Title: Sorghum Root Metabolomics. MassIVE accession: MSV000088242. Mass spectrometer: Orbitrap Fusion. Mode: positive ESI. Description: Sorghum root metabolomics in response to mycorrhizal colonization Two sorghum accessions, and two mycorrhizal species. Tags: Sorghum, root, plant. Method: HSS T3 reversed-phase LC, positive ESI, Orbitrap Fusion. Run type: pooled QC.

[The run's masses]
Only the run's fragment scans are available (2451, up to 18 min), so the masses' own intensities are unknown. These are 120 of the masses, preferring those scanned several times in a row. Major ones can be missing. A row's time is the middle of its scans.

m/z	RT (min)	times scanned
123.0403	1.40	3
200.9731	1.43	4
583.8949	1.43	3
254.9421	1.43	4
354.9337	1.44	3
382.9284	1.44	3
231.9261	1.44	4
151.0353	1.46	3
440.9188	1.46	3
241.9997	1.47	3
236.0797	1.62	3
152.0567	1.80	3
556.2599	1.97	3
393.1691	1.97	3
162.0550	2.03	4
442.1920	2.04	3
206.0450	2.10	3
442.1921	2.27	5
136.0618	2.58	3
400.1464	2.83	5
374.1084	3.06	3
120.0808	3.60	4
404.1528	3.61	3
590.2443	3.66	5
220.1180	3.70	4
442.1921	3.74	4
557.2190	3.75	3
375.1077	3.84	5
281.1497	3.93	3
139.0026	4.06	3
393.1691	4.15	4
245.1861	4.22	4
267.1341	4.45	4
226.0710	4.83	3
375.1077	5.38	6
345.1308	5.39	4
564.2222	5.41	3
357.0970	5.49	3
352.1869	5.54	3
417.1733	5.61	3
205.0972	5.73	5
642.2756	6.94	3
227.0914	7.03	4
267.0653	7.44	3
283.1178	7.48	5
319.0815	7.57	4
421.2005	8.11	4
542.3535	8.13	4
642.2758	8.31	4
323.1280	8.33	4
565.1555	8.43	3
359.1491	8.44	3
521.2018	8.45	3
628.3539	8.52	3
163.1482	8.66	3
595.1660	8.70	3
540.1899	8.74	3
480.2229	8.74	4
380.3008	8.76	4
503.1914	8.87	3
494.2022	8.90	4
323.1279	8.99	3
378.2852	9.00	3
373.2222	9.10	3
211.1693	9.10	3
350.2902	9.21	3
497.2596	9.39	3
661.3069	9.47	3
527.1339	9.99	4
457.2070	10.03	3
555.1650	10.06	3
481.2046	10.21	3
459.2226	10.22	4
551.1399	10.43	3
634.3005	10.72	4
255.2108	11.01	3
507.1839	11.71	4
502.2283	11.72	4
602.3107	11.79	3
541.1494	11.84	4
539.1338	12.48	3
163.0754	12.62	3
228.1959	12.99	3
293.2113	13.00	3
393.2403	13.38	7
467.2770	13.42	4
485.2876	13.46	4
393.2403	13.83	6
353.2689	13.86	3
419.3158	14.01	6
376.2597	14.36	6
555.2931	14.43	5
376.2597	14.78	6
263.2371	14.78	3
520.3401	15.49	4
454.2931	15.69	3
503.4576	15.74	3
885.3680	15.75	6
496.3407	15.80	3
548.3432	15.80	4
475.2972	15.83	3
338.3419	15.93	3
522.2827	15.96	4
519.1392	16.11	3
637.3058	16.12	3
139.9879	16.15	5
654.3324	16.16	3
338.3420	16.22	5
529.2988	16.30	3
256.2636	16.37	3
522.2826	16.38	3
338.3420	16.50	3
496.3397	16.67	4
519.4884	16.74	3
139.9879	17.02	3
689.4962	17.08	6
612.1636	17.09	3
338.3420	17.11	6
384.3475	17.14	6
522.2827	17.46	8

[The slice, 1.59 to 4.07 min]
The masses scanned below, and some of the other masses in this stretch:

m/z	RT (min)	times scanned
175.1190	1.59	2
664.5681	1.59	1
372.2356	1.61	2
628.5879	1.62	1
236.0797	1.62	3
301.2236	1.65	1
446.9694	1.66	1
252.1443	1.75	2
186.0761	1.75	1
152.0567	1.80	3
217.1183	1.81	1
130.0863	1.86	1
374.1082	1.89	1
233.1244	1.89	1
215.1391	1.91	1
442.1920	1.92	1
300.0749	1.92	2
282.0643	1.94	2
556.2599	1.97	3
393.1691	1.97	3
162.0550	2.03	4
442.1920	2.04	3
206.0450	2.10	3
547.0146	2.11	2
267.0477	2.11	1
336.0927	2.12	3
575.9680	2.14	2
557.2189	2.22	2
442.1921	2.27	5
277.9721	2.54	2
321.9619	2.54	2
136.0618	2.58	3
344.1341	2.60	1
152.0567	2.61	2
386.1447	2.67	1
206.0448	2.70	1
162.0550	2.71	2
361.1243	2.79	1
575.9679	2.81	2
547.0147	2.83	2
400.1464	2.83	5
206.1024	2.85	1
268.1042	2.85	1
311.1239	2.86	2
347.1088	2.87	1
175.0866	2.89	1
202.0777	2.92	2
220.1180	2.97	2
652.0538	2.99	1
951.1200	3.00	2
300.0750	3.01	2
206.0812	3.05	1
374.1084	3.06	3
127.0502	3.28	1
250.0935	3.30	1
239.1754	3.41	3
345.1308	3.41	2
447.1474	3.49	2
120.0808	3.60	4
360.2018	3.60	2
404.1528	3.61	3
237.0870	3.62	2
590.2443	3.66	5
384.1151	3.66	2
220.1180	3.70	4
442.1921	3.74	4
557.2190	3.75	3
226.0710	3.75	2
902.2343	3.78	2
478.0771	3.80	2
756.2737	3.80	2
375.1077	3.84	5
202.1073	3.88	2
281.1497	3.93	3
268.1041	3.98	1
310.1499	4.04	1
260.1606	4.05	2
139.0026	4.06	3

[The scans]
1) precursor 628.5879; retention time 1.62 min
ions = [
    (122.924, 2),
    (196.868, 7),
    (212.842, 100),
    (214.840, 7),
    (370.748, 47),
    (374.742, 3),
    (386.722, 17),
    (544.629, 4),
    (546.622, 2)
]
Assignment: Likely inorganic or metal-containing ion.

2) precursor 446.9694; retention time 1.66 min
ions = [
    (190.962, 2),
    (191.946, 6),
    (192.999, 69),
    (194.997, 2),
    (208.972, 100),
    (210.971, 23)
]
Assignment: Likely inorganic or metal-containing ion.

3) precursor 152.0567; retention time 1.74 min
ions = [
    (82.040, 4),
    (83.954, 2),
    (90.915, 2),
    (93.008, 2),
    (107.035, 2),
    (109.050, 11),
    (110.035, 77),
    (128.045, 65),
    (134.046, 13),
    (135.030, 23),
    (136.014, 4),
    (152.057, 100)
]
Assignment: Putatively guanine (C5H5N5O, [M+H]+): Nc1nc(=O)c2[nH]cnc2[nH]1 Stereochemistry is not determined.
Assigned peaks: 152.057: C5H6N5O+ precursor; 135.030: C5H3N4O+ loss of NH3; 134.046: C5H4N5+ loss of H2O; 110.035: C4H4N3O+ loss of CH2N2; 109.050: C4H5N4+ loss of HNCO

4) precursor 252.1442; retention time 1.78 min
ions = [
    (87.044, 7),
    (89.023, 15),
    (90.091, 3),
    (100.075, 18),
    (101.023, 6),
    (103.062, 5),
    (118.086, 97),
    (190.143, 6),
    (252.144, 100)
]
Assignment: Ion formula probably C10H22NO6+.
Assigned peaks: 252.144: C10H22NO6+ precursor; 190.143: C9H20NO3+ loss of CH2O3; 118.086: C5H12NO2+; 101.023: C4H5O3+; 100.075: C5H10NO+; 89.023: C3H5O3+; 87.044: C4H7O2+

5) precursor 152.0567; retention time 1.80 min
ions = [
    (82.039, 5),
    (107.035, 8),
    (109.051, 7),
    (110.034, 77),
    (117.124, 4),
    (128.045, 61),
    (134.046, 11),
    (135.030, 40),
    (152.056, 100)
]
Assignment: guanine, C5H5N5O, [M+H]+, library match (level 2). SMILES O=c1nc(N)[nH]c2nc[nH]c12.
Assigned peaks: 152.056: C5H6N5O+ precursor; 135.030: C5H3N4O+ loss of NH3; 134.046: C5H4N5+ loss of H2O; 110.034: C4H4N3O+ loss of CH2N2; 109.051: C4H5N4+ loss of HNCO

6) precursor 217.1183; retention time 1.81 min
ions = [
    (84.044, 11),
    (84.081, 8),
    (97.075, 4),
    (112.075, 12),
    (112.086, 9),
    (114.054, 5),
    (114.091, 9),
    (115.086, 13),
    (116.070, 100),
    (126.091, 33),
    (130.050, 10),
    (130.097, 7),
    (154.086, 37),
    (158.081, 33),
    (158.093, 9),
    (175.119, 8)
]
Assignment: Composition C9H17N2O4+; not identified further.
Assigned peaks: 158.081: C7H12NO3+ loss of C2H5NO; 154.086: C8H12NO2+ loss of CH5NO2; 130.050: C5H8NO3+ loss of C4H9NO; 126.091: C7H12NO+ loss of C2H5NO3; 116.070: C5H10NO2+; 115.086: C5H11N2O+; 114.091: C6H12NO+; 114.054: C5H8NO2+; 112.075: C6H10NO+; 97.075: C5H9N2+; 84.081: C5H10N+; 84.044: C4H6NO+

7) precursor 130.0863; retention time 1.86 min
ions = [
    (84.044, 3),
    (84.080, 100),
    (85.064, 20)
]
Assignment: Ion C6H12NO2+, likely [M+H]+ of C6H11NO2; structure open. Class: Carboxylic acids and derivatives.
Assigned peaks: 85.064: C5H9O+ loss of CH3NO; 84.080: C5H10N+ loss of CH2O2
Candidates for C6H11NO2 [M+H]+, with the chance of each: cycloleucine, NC1(C(=O)O)CCCC1 (0.09); Pipecolic acid, O=C(O)C1CCCCN1 (0.04); something else (0.87)

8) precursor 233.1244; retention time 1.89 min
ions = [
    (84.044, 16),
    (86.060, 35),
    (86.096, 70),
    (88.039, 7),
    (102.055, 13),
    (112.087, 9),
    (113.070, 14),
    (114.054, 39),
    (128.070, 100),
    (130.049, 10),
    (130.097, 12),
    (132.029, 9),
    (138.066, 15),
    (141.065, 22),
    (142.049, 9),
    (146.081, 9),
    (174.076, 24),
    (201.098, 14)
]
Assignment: Ion C8H17N4O4+, likely [M+H]+ of C8H16N4O4; structure open. Class: Carboxylic acids and derivatives.
Assigned peaks: 201.098: C7H13N4O3+ loss of CH4O; 174.076: C7H12NO4+ loss of CH5N3; 146.081: C6H12NO3+ loss of C2H5N3O; 142.049: C6H8NO3+ loss of C2H9N3O; 141.065: C6H9N2O2+ loss of C2H8N2O2; 138.066: C6H8N3O+; 132.029: C4H6NO4+; 130.097: C5H12N3O+; 130.049: C5H8NO3+; 128.070: C6H10NO2+; 114.054: C5H8NO2+; 113.070: C5H9N2O+; 112.087: C5H10N3+; 102.055: C4H8NO2+; 88.039: C3H6NO2+; 86.096: C5H12N+; 86.060: C4H8NO+; 84.044: C4H6NO+

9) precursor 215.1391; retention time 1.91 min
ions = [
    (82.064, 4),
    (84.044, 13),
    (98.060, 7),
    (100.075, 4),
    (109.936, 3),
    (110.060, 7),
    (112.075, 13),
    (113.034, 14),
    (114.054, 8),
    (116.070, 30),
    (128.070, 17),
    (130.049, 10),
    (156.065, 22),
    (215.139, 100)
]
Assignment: Composition C10H19N2O3+; not identified further.
Assigned peaks: 215.139: C10H19N2O3+ precursor; 156.065: C7H10NO3+ loss of C3H9N; 130.049: C5H8NO3+ loss of C5H11N; 128.070: C6H10NO2+ loss of C4H9NO; 116.070: C5H10NO2+ loss of C5H9NO; 114.054: C5H8NO2+; 113.034: C4H5N2O2+; 112.075: C6H10NO+; 110.060: C6H8NO+; 100.075: C5H10NO+; 98.060: C5H8NO+; 84.044: C4H6NO+; 82.064: C5H8N+
Candidates for C10H19N2O3 [M]+, with the chance of each: C[N+](C)(C)CC(=O)N1CCCC1C(=O)O (in silico) (0.21); something else (0.79)

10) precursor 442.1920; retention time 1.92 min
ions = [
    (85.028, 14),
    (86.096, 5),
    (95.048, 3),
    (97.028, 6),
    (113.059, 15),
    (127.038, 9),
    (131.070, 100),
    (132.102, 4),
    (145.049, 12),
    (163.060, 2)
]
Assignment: Composition C17H32NO12+; not identified further.
Assigned peaks: 145.049: C6H9O4+; 131.070: C6H11O3+; 127.038: C6H7O3+; 113.059: C6H9O2+; 97.028: C5H5O2+; 85.028: C4H5O2+

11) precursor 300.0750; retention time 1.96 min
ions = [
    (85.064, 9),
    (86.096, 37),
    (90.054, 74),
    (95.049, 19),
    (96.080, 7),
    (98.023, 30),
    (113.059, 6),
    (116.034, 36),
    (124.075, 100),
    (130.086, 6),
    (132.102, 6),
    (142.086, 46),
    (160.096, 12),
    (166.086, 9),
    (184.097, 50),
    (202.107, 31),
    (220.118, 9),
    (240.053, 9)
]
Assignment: Ion C9H18NO8S+, likely [M+H]+ of C9H17NO8S; structure open. Class: Carboxylic acids and derivatives.
Assigned peaks: 240.053: C7H14NO6S+ loss of C2H4O2; 220.118: C9H18NO5+ loss of SO3; 202.107: C9H16NO4+ loss of H2O4S; 160.096: C7H14NO3+; 142.086: C7H12NO2+; 132.102: C6H14NO2+; 130.086: C6H12NO2+; 124.075: C7H10NO+; 116.034: C4H6NO3+; 113.059: C6H9O2+; 98.023: C4H4NO2+; 96.080: C6H10N+; 95.049: C6H7O+; 90.054: C3H8NO2+; 86.096: C5H12N+; 85.064: C5H9O+
Candidates for C9H17NO8S [M+H]+, with the chance of each: CC(C)(COS(=O)(=O)O)C(O)C(=O)NCCC(=O)O (in silico) (0.14); CC(C)(CO)C(OS(=O)(=O)O)C(=O)NCCC(=O)O (in silico) (0.04); CC(C)(CO)C(O)C(=O)NCCC(=O)OS(=O)(=O)O (0.03); something else (0.79)

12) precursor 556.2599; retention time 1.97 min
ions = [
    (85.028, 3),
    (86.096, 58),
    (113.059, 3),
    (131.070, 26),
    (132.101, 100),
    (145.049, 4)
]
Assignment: Ion formula probably C23H42NO14+.
Assigned peaks: 132.101: C6H14NO2+; 131.070: C6H11O3+; 86.096: C5H12N+

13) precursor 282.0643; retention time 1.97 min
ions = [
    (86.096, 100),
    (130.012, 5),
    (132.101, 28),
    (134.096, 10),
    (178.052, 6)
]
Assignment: Appears at about the same time as scan 11, and together they fit one molecule, C9H17NO8S, as [M+H]+ there and [M+H-H2O]+ here. That would make the ion C9H16NO7S+.
Assigned peaks: 178.052: C6H12NO3S+; 134.096: C9H12N+; 132.101: C6H14NO2+; 86.096: C5H12N+

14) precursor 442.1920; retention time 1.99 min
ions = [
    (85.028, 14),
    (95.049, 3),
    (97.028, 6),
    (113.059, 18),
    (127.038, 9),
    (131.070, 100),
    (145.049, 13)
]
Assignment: Ion C17H32NO12+, likely [M+NH4]+ of C17H28O12; structure open.
Assigned peaks: 145.049: C6H9O4+; 131.070: C6H11O3+; 127.038: C6H7O3+; 113.059: C6H9O2+; 97.028: C5H5O2+; 85.028: C4H5O2+

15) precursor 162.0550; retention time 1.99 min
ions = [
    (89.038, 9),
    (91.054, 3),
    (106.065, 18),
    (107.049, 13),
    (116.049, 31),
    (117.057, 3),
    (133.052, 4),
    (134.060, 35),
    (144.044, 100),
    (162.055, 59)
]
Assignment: Composition C9H8NO2+; not identified further. Class: Quinolines and derivatives.
Assigned peaks: 162.055: C9H8NO2+ precursor; 144.044: C9H6NO+ loss of H2O; 134.060: C8H8NO+ loss of CO; 116.049: C8H6N+ loss of CH2O2; 107.049: C7H7O+ loss of C2HNO; 106.065: C7H8N+ loss of C2O2; 89.038: C7H5+ loss of C2H3NO2

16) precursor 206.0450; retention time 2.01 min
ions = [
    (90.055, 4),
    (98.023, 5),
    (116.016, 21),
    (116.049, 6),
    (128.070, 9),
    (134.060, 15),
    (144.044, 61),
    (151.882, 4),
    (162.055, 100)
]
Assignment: Ion C10H8NO4+, likely [M+H]+ of C10H7NO4; structure open. Class: Quinolines and derivatives.
Assigned peaks: 162.055: C9H8NO2+ loss of CO2; 144.044: C9H6NO+ loss of CH2O3; 134.060: C8H8NO+ loss of C2O3; 116.049: C8H6N+ loss of C2H2O4; 98.023: C4H4NO2+

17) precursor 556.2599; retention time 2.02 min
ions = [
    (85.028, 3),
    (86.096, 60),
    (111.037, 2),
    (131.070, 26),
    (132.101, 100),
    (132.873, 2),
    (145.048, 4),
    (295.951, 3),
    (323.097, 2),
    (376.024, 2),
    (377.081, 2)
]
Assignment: Ion formula probably C23H42NO14+.
Assigned peaks: 132.101: C6H14NO2+; 131.070: C6H11O3+; 86.096: C5H12N+

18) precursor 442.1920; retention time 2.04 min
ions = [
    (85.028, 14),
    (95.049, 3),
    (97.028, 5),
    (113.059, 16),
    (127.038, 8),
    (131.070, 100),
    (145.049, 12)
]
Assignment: Ion C17H32NO12+, likely [M+NH4]+ of C17H28O12; structure open.
Assigned peaks: 145.049: C6H9O4+; 131.070: C6H11O3+; 127.038: C6H7O3+; 113.059: C6H9O2+; 97.028: C5H5O2+; 85.028: C4H5O2+

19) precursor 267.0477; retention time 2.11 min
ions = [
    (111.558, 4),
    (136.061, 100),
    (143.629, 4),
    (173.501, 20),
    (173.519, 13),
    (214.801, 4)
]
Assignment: Ion formula probably C10H12NaO7+. This ion alone may not settle the call. Much of the strong signal is not assigned to this ion.

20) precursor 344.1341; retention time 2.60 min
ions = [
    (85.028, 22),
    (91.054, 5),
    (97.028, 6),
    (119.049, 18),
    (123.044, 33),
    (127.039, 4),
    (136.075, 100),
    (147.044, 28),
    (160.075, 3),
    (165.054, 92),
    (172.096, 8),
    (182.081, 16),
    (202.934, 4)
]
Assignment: Composition C15H22NO8+; not identified further. Class: Carboxylic acids and derivatives.
Assigned peaks: 182.081: C9H12NO3+; 172.096: C8H14NO3+; 165.054: C9H9O3+; 147.044: C9H7O2+; 136.075: C8H10NO+; 127.039: C6H7O3+; 123.044: C7H7O2+; 119.049: C8H7O+; 97.028: C5H5O2+; 91.054: C7H7+; 85.028: C4H5O2+

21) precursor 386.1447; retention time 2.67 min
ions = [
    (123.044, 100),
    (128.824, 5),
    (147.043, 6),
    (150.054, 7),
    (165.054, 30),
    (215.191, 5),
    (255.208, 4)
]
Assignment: Composition C17H24NO9+; not identified further.
Assigned peaks: 165.054: C9H9O3+; 150.054: C8H8NO2+; 147.043: C9H7O2+; 123.044: C7H7O2+

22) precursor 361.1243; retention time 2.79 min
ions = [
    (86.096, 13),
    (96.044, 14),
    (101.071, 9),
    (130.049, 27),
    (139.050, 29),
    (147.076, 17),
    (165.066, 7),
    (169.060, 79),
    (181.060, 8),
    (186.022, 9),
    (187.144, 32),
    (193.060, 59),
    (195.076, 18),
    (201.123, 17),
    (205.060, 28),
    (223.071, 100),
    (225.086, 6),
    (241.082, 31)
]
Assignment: Formula only (level 4): C14H20N2O9, [M+H]+.
Assigned peaks: 241.082: C10H13N2O5+; 225.086: C10H13N2O4+; 223.071: C10H11N2O4+; 201.123: C9H17N2O3+; 195.076: C9H11N2O3+; 193.060: C9H9N2O3+; 181.060: C8H9N2O3+; 169.060: C7H9N2O3+; 165.066: C8H9N2O2+; 147.076: C5H11N2O3+; 139.050: C6H7N2O2+; 130.049: C5H8NO3+; 101.071: C4H9N2O+; 96.044: C5H6NO+; 86.096: C5H12N+

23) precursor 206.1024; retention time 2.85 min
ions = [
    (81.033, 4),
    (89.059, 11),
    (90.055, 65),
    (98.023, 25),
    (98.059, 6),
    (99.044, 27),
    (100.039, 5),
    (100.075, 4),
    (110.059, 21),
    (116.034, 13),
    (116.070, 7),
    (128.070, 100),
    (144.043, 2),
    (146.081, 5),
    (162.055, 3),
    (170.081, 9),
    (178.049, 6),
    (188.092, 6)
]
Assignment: Ion C8H16NO5+, likely [M+H]+ of C8H15NO5; structure open.
Assigned peaks: 188.092: C8H14NO4+ loss of H2O; 170.081: C8H12NO3+ loss of 2 H2O; 146.081: C6H12NO3+ loss of C2H4O2; 128.070: C6H10NO2+ loss of C2H6O3; 116.070: C5H10NO2+ loss of C3H6O3; 116.034: C4H6NO3+ loss of C4H10O2; 110.059: C6H8NO+; 100.075: C5H10NO+; 100.039: C4H6NO2+; 99.044: C5H7O2+; 98.059: C5H8NO+; 98.023: C4H4NO2+; 90.055: C3H8NO2+; 89.059: C4H9O2+
Candidates for C8H15NO5 [M+H]+, with the chance of each: 3-[(2,3-dihydroxy-3-methylbutanoyl)amino]propanoic acid, CC(C)(O)C(O)C(=O)NCCC(=O)O (0.39); 3-[(2,4-dihydroxy-3-methylbutanoyl)amino]propanoic acid, CC(CO)C(O)C(=O)NCCC(=O)O (0.09); something else (0.52)

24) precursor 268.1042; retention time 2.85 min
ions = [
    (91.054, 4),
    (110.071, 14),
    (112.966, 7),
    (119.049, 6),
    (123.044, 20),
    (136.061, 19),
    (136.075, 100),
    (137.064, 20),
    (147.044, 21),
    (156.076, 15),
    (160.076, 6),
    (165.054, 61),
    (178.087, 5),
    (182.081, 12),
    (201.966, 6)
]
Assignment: Level 4: C10H14N5O4+.
Assigned peaks: 156.076: C6H10N3O2+; 136.075: C8H10NO+; 136.061: C5H6N5+; 123.044: C7H7O2+; 110.071: C5H8N3+

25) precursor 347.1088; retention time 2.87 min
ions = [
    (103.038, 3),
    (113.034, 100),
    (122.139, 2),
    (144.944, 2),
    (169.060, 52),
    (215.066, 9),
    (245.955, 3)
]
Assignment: Ion C13H19N2O9+, likely [M+H]+ of C13H18N2O9; structure open. Class: Pyrimidine nucleosides.
Assigned peaks: 215.066: C8H11N2O5+; 169.060: C7H9N2O3+; 113.034: C4H5N2O2+

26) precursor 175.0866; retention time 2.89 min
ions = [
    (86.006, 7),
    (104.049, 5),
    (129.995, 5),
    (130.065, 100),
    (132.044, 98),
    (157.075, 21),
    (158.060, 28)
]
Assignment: Composition C10H11N2O+; not identified further.
Assigned peaks: 158.060: C10H8NO+ loss of NH3; 157.075: C10H9N2+ loss of H2O; 132.044: C8H6NO+ loss of C2H5N; 130.065: C9H8N+ loss of CH3NO; 104.049: C7H6N+ loss of C3H5NO

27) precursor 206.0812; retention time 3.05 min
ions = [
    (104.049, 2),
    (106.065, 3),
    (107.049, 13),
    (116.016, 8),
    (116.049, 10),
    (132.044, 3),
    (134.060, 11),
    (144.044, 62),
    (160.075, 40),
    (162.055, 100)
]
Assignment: Ion C11H12NO3+, likely [M+H]+ of C11H11NO3; structure open.
Assigned peaks: 162.055: C9H8NO2+ loss of C2H4O; 160.075: C10H10NO+ loss of CH2O2; 144.044: C9H6NO+ loss of C2H6O2; 134.060: C8H8NO+ loss of C3H4O2; 116.049: C8H6N+ loss of C3H6O3; 107.049: C7H7O+ loss of C4H5NO2

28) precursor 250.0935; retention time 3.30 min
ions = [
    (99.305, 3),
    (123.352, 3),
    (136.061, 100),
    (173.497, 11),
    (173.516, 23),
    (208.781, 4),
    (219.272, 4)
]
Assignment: Ion formula probably C10H12N5O3+.
Assigned peaks: 136.061: C5H6N5+
Candidates for C10H11N5O3 [M+H]+, with the chance of each: Nc1ncnc2c1ncn2C1OC(CO)C2OC21 (0.23); 2-(6-aminopurin-9-yl)-5-methylideneoxolane-3,4-diol, C=C1OC(n2cnc3c(N)ncnc32)C(O)C1O (0.05); Nc1ncnc2c1ncn2C1OC(CO)=CC1O (0.04); something else (0.68)

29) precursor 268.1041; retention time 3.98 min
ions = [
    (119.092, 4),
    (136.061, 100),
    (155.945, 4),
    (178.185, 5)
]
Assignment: Composition C10H14N5O4+; not identified further.
Assigned peaks: 136.061: C5H6N5+
Candidates for C10H13N5O4 [M+H]+, with the chance of each: 2-(hydroxymethyl)-5-(2-imino-1H-purin-9-yl)oxolane-3,4-diol, N=c1nc2c(c[nH]1)ncn2C1OC(CO)C(O)C1O (0.14); Adenosine, Nc1ncnc2c1ncn2C1OC(CO)C(O)C1O (0.07); Nc1nncc2c1ncn2C1OC(CO)C(O)C1O (0.04); something else (0.75)

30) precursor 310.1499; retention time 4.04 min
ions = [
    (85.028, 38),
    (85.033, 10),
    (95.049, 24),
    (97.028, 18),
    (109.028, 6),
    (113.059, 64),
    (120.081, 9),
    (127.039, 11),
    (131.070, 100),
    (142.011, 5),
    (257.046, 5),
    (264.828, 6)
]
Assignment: Ion C12H24NO8+, likely [M+NH4]+ of C12H20O8; structure open.
Assigned peaks: 131.070: C6H11O3+; 127.039: C6H7O3+; 113.059: C6H9O2+; 109.028: C6H5O2+; 97.028: C5H5O2+; 95.049: C6H7O+; 85.028: C4H5O2+

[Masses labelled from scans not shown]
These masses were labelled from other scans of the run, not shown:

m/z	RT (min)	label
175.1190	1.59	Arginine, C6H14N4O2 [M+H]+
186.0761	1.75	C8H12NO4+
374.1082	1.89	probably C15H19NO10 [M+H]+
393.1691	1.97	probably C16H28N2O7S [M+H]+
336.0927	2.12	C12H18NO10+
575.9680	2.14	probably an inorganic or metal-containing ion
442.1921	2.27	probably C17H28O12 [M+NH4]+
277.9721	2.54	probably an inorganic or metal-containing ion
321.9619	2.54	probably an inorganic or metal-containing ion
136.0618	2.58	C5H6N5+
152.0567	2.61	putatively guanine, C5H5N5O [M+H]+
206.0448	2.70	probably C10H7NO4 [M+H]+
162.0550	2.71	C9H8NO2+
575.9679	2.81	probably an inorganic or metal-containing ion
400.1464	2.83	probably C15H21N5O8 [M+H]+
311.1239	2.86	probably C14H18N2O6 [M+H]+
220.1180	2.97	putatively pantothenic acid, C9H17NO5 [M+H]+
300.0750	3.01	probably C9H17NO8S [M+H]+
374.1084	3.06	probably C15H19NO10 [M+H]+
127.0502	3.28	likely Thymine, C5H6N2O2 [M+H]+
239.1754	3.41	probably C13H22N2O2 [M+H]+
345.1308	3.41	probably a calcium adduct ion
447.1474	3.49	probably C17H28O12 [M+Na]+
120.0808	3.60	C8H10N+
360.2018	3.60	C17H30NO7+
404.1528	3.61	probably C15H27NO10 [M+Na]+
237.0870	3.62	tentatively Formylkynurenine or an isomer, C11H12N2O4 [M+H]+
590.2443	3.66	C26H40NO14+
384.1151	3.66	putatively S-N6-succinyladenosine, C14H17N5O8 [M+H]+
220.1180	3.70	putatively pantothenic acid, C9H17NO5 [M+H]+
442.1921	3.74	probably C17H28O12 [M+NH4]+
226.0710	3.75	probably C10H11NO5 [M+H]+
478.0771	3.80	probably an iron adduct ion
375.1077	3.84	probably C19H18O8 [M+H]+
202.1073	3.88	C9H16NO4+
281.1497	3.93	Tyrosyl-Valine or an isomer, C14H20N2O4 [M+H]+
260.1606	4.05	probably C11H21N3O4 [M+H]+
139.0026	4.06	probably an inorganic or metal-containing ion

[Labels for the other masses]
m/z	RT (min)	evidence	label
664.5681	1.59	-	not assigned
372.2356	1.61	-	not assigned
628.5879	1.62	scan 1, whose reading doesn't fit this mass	not assigned
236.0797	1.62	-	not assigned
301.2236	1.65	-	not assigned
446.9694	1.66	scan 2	probably an inorganic or metal-containing ion
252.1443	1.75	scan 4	tentatively C10H22NO6+
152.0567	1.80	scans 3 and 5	putatively guanine, C5H5N5O [M+H]+
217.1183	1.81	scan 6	C9H17N2O4+
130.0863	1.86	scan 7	probably C6H11NO2 [M+H]+
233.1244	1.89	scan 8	probably C8H16N4O4 [M+H]+
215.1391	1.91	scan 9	C10H19N2O3+
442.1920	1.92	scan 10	C17H32NO12+
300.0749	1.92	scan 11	probably C9H17NO8S [M+H]+
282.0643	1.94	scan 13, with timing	probably [M+H-H2O]+ of the molecule that gives 300.0749 (C9H17NO8S)
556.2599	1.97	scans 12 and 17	tentatively C23H42NO14+
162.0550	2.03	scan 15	C9H8NO2+
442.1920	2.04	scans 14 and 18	probably C17H28O12 [M+NH4]+
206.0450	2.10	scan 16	probably C10H7NO4 [M+H]+
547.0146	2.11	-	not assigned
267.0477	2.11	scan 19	tentatively C10H12NaO7+ (the spectrum may be mixed)
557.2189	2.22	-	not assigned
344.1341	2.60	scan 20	C15H22NO8+
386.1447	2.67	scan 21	C17H24NO9+
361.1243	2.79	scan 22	probably C14H20N2O9 [M+H]+
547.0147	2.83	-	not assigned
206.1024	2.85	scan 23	probably C8H15NO5 [M+H]+
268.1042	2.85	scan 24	C10H14N5O4+
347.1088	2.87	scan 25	probably C13H18N2O9 [M+H]+
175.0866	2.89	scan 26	C10H11N2O+
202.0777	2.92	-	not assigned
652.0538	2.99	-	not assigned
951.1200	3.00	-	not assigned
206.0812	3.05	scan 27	probably C11H11NO3 [M+H]+
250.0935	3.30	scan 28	tentatively C10H12N5O3+
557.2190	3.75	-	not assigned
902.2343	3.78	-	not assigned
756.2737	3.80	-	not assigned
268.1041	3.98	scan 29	C10H14N5O4+
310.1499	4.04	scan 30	probably C12H20O8 [M+NH4]+

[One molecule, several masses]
- At 1.92 min, 2 masses probably come from one molecule, C9H17NO8S: 300.0749 [M+H]+ and 282.0643 [M+H-H2O]+.